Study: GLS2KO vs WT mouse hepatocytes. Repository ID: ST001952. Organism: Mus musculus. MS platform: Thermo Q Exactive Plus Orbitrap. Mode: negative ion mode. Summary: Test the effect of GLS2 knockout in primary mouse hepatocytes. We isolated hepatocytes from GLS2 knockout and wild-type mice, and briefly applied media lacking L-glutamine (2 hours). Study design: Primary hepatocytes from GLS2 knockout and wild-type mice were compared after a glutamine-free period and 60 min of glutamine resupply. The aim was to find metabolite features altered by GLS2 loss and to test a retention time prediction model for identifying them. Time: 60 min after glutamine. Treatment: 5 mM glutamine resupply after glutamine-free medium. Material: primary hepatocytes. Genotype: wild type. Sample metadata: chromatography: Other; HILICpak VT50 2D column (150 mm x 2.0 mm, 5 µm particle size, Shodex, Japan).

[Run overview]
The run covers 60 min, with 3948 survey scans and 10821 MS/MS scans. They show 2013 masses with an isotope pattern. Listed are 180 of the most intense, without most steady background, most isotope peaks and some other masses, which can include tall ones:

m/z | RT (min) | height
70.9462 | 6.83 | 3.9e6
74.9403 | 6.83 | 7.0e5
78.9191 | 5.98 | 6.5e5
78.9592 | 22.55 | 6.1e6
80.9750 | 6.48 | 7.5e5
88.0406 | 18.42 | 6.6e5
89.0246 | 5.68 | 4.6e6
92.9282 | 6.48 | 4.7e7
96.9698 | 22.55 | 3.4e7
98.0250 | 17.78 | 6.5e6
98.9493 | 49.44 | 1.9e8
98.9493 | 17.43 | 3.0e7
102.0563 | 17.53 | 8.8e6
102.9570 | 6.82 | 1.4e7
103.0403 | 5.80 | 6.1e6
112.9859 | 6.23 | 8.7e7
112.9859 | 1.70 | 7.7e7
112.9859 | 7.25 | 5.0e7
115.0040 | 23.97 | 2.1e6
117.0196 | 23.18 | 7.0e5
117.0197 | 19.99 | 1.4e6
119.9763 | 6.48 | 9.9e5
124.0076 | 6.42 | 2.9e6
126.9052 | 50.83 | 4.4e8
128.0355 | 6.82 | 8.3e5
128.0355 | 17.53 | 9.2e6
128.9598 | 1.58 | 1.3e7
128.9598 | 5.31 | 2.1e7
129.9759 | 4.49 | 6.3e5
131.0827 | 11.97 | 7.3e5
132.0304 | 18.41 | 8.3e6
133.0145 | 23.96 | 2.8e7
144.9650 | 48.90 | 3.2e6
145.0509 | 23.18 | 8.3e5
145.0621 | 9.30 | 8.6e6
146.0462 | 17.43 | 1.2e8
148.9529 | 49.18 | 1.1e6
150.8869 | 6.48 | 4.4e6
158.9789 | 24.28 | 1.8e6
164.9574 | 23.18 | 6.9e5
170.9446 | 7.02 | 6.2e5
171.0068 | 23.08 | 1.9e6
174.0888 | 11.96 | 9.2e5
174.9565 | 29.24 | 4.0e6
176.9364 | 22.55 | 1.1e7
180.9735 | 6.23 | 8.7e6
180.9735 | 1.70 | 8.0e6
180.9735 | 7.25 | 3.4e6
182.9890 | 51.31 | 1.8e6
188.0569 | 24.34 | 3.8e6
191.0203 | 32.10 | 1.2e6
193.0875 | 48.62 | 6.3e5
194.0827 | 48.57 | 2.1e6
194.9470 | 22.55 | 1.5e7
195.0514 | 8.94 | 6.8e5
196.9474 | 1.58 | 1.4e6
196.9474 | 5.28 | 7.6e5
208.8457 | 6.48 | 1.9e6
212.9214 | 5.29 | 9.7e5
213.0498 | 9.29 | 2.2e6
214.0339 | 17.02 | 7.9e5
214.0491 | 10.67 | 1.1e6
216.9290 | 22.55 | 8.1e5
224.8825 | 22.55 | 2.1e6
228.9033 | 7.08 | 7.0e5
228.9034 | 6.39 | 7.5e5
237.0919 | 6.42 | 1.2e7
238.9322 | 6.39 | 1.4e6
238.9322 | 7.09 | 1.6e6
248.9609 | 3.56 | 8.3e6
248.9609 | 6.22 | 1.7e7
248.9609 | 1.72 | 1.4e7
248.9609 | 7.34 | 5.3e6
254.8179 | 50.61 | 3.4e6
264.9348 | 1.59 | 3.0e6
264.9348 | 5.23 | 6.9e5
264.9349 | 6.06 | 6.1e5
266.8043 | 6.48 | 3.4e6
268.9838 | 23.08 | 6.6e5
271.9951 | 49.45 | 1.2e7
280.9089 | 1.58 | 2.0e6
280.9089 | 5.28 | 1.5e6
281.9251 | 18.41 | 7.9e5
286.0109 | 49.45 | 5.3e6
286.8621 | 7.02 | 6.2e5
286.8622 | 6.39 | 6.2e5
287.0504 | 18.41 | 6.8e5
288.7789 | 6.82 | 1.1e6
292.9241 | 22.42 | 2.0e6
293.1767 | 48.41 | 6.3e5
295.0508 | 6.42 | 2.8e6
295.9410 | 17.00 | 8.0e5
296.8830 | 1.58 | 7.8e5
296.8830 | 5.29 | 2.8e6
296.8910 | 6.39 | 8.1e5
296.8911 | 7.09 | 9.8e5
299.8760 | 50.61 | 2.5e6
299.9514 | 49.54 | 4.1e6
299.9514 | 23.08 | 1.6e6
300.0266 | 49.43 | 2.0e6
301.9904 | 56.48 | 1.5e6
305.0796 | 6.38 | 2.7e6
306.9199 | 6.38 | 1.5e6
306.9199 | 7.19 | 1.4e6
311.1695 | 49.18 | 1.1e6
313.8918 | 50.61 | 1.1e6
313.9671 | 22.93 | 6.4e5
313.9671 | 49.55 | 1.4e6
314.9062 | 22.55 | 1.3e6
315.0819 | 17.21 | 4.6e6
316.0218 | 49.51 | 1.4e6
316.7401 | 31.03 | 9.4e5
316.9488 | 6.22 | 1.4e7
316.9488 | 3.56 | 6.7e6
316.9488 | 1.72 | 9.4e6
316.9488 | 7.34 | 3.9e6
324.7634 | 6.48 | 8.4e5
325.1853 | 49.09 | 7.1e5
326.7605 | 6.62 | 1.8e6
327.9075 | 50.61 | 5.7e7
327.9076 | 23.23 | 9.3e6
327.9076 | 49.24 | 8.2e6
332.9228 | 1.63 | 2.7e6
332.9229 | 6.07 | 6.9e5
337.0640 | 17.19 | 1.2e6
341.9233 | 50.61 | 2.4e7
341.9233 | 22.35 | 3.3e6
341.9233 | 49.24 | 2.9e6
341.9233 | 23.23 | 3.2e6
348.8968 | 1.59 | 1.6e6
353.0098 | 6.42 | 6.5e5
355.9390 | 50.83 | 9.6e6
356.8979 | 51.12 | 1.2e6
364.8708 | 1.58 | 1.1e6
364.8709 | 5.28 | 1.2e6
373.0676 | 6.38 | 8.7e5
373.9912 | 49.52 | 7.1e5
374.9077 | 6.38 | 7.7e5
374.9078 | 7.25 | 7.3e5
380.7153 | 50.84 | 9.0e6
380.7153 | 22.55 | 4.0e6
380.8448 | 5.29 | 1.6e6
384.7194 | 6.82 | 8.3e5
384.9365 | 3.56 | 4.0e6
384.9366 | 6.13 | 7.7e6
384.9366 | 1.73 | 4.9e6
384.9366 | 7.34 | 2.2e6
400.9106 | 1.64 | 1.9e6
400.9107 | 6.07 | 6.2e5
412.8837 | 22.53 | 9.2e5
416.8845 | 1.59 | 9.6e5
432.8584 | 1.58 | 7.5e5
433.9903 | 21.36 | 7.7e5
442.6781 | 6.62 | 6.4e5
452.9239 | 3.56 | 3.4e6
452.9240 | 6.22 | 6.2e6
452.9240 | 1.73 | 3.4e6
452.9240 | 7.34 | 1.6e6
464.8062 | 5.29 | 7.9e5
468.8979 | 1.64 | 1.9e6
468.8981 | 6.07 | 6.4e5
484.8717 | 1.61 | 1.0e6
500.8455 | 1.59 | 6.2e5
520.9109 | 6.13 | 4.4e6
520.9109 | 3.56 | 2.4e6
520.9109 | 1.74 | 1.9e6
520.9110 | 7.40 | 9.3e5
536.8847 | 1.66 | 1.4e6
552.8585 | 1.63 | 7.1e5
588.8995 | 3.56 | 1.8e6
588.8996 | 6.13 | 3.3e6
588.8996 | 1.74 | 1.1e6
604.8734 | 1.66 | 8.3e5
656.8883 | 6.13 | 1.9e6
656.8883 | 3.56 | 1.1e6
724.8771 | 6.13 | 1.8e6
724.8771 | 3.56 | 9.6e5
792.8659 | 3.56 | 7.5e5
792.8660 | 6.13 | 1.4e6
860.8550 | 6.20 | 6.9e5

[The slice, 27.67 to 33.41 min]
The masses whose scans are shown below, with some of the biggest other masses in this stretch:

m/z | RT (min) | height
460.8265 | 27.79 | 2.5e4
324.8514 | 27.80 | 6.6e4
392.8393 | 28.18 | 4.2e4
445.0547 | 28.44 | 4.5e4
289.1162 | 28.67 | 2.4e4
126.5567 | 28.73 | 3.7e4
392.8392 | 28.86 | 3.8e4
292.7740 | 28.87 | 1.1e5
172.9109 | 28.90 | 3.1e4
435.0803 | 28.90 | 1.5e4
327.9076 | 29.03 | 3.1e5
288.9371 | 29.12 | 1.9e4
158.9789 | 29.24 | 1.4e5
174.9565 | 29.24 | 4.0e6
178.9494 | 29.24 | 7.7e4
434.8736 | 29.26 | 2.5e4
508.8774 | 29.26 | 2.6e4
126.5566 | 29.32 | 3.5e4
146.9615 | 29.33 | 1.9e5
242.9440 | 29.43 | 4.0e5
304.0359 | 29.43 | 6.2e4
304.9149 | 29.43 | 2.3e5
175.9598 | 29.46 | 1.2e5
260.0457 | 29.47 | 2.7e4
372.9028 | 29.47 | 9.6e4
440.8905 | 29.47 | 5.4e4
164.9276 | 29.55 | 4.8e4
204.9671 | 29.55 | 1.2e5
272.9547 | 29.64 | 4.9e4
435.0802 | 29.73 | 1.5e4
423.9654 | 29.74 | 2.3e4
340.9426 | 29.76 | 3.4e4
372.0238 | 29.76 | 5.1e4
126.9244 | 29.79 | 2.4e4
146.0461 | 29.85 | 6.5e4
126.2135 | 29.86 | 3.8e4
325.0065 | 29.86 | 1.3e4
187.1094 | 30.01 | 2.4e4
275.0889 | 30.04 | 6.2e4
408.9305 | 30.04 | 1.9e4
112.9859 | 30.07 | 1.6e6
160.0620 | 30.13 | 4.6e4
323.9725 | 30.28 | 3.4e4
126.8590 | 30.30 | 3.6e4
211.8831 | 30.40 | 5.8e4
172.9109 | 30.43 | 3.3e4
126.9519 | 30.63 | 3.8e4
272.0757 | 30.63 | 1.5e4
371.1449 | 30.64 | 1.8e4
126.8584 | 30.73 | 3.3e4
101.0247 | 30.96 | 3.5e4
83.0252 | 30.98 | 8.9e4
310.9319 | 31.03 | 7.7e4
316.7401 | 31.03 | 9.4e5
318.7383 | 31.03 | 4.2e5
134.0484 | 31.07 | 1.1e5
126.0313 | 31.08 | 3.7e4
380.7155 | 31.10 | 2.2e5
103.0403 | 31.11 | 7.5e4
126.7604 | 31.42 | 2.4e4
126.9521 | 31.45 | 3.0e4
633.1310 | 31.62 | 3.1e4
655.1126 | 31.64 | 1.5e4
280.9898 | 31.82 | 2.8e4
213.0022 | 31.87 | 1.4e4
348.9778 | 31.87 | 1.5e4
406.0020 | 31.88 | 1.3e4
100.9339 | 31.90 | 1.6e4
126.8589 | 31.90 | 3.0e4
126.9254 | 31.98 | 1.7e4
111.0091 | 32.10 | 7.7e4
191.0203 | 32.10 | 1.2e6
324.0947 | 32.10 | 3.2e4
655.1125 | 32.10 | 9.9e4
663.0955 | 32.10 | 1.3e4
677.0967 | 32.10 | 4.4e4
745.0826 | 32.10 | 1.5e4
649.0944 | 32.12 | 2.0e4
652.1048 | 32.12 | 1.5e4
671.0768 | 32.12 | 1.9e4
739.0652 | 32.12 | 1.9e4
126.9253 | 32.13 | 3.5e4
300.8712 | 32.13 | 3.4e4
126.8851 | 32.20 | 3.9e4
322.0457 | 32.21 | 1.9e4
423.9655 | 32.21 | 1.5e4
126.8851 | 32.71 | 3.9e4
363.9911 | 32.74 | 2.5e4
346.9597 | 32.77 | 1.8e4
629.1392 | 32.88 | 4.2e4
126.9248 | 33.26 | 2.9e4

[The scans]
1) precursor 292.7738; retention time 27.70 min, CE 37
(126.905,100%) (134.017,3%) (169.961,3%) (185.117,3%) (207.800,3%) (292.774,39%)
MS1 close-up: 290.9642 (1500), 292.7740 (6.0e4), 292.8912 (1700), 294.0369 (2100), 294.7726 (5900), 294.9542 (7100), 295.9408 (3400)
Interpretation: Reads as inorganic or metal-containing ion.

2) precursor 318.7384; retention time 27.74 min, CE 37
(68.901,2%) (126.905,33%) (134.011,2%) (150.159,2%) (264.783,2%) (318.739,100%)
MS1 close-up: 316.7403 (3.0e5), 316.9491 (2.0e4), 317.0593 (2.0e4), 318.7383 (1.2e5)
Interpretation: Reads as inorganic or metal-containing ion.

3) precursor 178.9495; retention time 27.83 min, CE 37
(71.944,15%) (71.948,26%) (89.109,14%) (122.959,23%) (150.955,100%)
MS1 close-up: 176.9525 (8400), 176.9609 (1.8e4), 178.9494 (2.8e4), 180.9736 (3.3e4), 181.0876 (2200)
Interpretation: Reads as inorganic or metal-containing ion.

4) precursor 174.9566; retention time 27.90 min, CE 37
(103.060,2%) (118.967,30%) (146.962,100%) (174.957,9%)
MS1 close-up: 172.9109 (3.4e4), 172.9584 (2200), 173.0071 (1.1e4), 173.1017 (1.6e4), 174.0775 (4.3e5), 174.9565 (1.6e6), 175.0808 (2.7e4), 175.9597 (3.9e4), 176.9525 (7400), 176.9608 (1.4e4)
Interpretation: Reads as inorganic or metal-containing ion.

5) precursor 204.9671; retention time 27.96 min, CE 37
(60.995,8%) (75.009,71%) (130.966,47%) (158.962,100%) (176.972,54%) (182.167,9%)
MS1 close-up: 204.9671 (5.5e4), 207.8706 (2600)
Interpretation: Reads as inorganic or metal-containing ion.

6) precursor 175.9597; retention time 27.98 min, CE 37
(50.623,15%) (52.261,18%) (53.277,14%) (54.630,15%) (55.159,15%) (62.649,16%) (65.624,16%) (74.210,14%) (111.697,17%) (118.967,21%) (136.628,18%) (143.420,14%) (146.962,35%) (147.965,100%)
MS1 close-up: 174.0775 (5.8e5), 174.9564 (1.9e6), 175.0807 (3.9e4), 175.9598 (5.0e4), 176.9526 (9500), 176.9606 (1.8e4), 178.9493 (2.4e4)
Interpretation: Reads as inorganic or metal-containing ion.

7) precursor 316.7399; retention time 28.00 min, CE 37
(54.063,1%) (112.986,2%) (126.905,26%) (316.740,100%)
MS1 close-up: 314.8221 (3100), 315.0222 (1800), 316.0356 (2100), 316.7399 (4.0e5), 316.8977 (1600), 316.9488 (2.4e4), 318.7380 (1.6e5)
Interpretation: Reads as inorganic or metal-containing ion. This scan alone may not settle the call.

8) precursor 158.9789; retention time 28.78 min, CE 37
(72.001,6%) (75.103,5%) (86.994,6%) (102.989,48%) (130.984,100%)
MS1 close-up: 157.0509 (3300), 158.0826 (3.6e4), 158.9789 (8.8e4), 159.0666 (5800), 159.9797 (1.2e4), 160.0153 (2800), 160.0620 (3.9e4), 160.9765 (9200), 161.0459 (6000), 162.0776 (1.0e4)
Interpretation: Reads as magnesium adduct ion (MgC3H3O6-).

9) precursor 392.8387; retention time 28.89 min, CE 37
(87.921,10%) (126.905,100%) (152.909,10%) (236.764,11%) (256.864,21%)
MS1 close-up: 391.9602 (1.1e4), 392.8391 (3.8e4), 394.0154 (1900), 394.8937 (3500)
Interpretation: Reads as inorganic or metal-containing ion.

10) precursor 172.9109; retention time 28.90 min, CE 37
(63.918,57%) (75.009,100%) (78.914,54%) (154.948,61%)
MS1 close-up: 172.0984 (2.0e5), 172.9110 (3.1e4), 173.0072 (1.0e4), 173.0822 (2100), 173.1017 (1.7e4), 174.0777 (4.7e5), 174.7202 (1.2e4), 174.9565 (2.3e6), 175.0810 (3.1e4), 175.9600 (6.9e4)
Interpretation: Reads as inorganic or metal-containing ion.

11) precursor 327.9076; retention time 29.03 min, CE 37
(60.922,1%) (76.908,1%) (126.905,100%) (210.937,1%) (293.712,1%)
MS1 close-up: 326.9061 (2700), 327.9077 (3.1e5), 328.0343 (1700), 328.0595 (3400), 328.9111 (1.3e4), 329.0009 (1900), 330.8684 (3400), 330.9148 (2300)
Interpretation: Reads as inorganic or metal-containing ion.

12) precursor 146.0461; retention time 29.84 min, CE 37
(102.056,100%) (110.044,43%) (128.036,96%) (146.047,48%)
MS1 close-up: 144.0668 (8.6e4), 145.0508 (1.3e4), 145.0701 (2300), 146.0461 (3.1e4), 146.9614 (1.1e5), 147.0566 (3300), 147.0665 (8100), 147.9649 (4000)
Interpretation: glutamic acid, NC(CCC(=O)O)C(=O)O; C5H9NO4, [M-H]-. No standard was run.
Peaks: 146.047 C5H8NO4- (precursor); 128.036 C5H6NO3- loss of H2O; 102.056 C4H8NO2- loss of CO2
Candidates for C5H9NO4 [M-H]-, with the chance of each: glutamic acid, NC(CCC(=O)O)C(=O)O 93%; not listed 7%

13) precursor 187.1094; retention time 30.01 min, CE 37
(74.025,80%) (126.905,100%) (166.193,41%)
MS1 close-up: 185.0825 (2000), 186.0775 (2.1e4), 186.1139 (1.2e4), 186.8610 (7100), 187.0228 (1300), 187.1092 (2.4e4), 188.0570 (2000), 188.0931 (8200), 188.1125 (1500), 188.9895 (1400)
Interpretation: Ion C8H15N2O3-, likely [M-H]- of C8H16N2O3; structure open.

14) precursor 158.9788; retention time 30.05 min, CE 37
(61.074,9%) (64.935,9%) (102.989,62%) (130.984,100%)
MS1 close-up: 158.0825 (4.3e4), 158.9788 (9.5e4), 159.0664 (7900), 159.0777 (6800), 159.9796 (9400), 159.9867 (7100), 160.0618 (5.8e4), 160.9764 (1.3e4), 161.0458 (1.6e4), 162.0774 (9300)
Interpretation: Reads as magnesium adduct ion (MgC3H3O6-). This scan alone may not settle the call.

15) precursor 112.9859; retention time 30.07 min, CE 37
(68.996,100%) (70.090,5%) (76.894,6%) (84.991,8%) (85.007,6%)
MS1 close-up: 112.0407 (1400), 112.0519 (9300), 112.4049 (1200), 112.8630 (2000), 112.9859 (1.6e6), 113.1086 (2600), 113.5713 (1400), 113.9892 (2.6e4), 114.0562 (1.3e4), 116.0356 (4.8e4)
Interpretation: Likely Trifluoroacetic acid, O=C(O)C(F)(F)F (C2HF3O2, [M-H]-). This scan alone may not settle the call.
Peaks: 84.991 CF3O- loss of CO; 68.996 CF3- loss of CO2
Candidates for C2HF3O2 [M-H]-, with the chance of each: Trifluoroacetic acid, O=C(O)C(F)(F)F 77%; not listed 23%

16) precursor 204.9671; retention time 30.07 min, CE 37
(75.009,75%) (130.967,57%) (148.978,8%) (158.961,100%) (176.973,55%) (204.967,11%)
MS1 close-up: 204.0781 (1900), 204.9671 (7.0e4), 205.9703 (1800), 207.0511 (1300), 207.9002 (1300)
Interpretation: Reads as inorganic or metal-containing ion.

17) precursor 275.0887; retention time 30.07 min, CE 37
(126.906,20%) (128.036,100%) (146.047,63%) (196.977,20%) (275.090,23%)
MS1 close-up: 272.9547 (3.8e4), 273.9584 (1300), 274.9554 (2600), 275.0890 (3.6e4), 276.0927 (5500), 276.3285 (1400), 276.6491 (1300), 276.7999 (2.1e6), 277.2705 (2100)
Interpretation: The ion is C10H15N2O7-.
Peaks: 275.090 C10H15N2O7- (precursor); 146.047 C5H8NO4-; 128.036 C5H6NO3-

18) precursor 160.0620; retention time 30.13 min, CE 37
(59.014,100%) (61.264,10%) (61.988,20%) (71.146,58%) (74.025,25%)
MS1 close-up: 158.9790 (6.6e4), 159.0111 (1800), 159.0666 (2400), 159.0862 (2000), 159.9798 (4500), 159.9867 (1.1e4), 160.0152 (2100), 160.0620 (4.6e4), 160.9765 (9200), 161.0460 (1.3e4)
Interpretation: The ion is C6H10NO4-.
Peaks: 74.025 C2H4NO2- loss of C4H6O2; 59.014 C2H3O2-

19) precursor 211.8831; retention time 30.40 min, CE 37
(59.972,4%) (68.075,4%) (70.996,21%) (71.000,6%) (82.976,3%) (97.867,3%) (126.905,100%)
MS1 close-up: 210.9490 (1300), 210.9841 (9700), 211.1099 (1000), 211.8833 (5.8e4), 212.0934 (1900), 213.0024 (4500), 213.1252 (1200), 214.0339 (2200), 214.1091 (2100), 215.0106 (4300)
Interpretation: Reads as inorganic or metal-containing ion.

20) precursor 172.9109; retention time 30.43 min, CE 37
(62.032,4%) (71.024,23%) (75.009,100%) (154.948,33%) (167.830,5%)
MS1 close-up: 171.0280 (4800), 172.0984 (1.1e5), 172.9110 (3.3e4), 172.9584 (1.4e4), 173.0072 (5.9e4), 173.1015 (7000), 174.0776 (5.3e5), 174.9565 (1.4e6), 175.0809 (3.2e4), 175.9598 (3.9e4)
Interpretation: No confident formula. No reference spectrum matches. The spectrum may be mixed.

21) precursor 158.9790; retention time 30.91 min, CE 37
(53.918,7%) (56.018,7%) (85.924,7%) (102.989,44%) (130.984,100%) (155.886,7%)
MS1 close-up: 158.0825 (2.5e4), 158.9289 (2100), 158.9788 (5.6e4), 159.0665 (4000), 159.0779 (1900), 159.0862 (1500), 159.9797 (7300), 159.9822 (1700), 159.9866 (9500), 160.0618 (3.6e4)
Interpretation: Reads as inorganic or metal-containing ion.

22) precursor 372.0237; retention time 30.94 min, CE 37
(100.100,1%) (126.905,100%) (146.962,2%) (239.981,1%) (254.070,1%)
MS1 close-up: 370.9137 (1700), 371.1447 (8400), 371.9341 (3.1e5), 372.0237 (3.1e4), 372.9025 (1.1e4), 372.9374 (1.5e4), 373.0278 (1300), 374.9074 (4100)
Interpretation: Reads as inorganic or metal-containing ion. The spectrum may be mixed.

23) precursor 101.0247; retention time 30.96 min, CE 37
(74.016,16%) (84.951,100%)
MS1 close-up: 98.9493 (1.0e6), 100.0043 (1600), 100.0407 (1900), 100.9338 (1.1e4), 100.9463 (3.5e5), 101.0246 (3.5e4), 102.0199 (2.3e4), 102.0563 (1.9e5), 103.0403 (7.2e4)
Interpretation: Best ion formula, uncertain: C4H5O3-. This scan alone may not settle the call. The spectrum may be mixed.

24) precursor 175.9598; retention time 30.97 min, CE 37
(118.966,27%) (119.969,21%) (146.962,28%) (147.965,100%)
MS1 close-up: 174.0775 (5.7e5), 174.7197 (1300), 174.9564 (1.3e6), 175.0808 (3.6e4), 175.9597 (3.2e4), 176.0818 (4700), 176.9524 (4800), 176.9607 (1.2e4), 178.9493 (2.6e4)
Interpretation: Reads as inorganic or metal-containing ion.

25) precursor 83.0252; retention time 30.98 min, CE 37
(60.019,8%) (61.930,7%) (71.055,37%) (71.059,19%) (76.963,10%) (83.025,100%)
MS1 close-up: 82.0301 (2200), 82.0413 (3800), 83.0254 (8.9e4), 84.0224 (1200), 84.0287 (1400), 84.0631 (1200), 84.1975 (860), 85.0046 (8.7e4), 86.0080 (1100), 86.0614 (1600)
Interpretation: The ion is C3H3N2O-.

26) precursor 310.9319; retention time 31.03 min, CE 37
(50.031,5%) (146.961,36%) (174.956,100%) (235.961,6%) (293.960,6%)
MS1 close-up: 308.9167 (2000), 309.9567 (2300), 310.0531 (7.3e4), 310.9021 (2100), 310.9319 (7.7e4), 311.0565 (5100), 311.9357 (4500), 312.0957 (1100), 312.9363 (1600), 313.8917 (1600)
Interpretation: Reads as inorganic or metal-containing ion.

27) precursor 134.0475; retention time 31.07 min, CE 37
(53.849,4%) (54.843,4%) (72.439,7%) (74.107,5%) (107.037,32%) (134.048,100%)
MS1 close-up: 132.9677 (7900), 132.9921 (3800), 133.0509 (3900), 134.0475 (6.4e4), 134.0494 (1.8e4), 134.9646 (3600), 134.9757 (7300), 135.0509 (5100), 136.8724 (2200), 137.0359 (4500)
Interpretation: Ion C5H4N5-, likely [M-H]- of C5H5N5; structure open. This scan alone may not settle the call.
Peaks: 134.048 C5H4N5- (precursor); 107.037 C4H3N4- loss of HCN
Candidates for C5H5N5 [M-H]-, with the chance of each: Adenine, Nc1nc[nH]c2ncnc1-2 29%; 1H-Pyrazolo[3,4-d]pyrimidin-4-amine, Nc1ncnc2[nH]ncc12 6%; not listed 65%

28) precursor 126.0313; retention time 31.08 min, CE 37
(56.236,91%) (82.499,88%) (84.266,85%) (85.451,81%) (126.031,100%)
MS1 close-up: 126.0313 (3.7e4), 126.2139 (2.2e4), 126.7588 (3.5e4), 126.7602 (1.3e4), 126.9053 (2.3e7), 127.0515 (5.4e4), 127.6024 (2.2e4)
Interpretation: Best ion formula, uncertain: C4H4N3O2-. Another ion of the same compound would help confirm this. Much of the strong signal is not assigned to this ion. The spectrum may be mixed.

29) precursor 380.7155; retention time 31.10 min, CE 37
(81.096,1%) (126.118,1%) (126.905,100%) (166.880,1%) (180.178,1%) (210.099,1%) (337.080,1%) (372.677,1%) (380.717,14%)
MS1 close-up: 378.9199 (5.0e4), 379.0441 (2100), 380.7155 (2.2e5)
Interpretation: Reads as inorganic or metal-containing ion.

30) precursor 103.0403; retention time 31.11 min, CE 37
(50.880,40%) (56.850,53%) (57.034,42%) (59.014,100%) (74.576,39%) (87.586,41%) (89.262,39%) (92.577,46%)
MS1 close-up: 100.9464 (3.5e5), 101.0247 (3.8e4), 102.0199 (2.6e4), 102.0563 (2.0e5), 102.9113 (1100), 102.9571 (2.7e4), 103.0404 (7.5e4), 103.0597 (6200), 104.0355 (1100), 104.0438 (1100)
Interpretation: The ion is C4H7O3-. Much of the strong signal is not assigned to this ion.

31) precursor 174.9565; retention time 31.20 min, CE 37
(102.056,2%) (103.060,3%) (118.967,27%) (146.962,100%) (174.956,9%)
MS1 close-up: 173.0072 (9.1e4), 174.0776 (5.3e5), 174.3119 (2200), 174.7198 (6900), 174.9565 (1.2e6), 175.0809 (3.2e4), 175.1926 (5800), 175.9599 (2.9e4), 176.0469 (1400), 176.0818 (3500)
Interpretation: Reads as inorganic or metal-containing ion.

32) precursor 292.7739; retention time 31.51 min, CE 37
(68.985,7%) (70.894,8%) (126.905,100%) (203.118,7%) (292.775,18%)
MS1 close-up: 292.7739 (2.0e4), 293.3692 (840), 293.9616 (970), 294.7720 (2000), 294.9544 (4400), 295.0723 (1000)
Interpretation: Reads as inorganic or metal-containing ion.

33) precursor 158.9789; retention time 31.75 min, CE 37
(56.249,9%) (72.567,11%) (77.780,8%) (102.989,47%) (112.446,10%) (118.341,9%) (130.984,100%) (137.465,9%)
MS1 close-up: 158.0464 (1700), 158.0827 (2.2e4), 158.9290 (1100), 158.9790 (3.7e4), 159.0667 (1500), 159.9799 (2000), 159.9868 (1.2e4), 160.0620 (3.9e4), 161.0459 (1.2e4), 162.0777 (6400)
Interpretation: Reads as magnesium adduct ion (MgC3H3O6-).

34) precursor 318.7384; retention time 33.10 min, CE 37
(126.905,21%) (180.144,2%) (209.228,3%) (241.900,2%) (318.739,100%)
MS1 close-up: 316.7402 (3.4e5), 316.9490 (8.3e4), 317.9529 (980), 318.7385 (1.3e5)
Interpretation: Reads as inorganic or metal-containing ion.

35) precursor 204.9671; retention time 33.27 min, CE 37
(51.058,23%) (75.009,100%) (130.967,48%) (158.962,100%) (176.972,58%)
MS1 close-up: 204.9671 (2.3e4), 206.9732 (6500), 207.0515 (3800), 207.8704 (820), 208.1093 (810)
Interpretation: Reads as inorganic or metal-containing ion.

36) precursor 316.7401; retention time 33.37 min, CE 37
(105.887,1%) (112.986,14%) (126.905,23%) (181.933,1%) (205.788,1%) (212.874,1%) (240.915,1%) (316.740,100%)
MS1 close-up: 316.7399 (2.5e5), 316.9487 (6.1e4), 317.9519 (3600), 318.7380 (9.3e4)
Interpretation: Reads as inorganic or metal-containing ion.

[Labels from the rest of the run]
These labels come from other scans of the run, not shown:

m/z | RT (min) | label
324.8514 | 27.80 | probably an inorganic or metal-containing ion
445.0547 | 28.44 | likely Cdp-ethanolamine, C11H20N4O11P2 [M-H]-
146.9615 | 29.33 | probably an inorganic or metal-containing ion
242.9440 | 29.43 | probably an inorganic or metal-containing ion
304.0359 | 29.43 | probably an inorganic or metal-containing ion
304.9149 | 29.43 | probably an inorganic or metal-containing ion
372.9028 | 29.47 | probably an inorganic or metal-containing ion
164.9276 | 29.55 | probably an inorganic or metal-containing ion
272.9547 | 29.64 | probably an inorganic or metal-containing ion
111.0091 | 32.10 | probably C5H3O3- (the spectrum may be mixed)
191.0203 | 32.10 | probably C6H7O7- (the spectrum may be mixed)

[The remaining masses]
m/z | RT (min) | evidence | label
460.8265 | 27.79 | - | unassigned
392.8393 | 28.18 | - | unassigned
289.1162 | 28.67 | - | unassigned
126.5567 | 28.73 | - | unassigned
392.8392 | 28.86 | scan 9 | probably an inorganic or metal-containing ion
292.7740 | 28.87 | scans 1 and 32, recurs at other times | probably an inorganic or metal-containing ion (perhaps background, or a peak's tail)
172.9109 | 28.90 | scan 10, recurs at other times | probably an inorganic or metal-containing ion (perhaps background, or a peak's tail)
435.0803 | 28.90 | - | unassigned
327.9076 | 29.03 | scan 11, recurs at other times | probably an inorganic or metal-containing ion (perhaps background, or a peak's tail)
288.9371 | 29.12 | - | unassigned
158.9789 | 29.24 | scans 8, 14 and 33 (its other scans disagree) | probably a magnesium adduct ion
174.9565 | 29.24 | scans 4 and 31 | probably an inorganic or metal-containing ion
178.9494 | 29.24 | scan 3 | probably an inorganic or metal-containing ion
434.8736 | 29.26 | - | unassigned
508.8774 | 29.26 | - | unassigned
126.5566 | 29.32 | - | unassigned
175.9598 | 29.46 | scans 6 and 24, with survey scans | probably an isotope peak of 174.9565
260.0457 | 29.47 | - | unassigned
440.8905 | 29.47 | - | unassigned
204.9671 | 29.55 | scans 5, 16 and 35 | probably an inorganic or metal-containing ion
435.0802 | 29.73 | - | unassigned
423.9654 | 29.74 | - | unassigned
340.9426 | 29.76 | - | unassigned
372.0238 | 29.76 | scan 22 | probably an inorganic or metal-containing ion
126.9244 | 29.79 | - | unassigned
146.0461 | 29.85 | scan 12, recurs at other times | glutamic acid, C5H9NO4 [M-H]- (perhaps background, or a peak's tail)
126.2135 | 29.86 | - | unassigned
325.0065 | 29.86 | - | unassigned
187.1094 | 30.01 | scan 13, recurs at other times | probably C8H16N2O3 [M-H]- (perhaps background, or a peak's tail)
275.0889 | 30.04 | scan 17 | C10H15N2O7-
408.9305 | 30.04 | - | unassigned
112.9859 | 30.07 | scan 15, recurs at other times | likely Trifluoroacetic acid, C2HF3O2 [M-H]-, usually a lab contaminant (perhaps background, or a peak's tail)
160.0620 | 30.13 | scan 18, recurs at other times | C6H10NO4- (perhaps background, or a peak's tail)
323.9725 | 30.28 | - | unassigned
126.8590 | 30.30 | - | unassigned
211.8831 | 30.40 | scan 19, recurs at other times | probably an inorganic or metal-containing ion (perhaps background, or a peak's tail)
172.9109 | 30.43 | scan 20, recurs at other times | unassigned (perhaps background, or a peak's tail)
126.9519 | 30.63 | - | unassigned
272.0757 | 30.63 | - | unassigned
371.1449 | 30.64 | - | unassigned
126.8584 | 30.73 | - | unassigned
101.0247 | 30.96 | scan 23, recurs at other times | tentatively C4H5O3- (the spectrum may be mixed) (perhaps background, or a peak's tail)
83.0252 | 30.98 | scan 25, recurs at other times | probably C3H3N2O- (perhaps background, or a peak's tail)
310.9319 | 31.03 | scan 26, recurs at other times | probably an inorganic or metal-containing ion (perhaps background, or a peak's tail)
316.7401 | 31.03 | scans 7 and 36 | probably an inorganic or metal-containing ion
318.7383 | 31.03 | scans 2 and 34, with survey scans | probably an isotope peak of 316.7401
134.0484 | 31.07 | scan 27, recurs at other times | probably C5H5N5 [M-H]- (perhaps background, or a peak's tail)
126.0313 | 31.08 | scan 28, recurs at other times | tentatively C4H4N3O2- (the spectrum may be mixed) (perhaps background, or a peak's tail)
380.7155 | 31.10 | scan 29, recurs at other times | probably an inorganic or metal-containing ion (perhaps background, or a peak's tail)
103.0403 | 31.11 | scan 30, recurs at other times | probably C4H7O3- (the spectrum may be mixed) (perhaps background, or a peak's tail)
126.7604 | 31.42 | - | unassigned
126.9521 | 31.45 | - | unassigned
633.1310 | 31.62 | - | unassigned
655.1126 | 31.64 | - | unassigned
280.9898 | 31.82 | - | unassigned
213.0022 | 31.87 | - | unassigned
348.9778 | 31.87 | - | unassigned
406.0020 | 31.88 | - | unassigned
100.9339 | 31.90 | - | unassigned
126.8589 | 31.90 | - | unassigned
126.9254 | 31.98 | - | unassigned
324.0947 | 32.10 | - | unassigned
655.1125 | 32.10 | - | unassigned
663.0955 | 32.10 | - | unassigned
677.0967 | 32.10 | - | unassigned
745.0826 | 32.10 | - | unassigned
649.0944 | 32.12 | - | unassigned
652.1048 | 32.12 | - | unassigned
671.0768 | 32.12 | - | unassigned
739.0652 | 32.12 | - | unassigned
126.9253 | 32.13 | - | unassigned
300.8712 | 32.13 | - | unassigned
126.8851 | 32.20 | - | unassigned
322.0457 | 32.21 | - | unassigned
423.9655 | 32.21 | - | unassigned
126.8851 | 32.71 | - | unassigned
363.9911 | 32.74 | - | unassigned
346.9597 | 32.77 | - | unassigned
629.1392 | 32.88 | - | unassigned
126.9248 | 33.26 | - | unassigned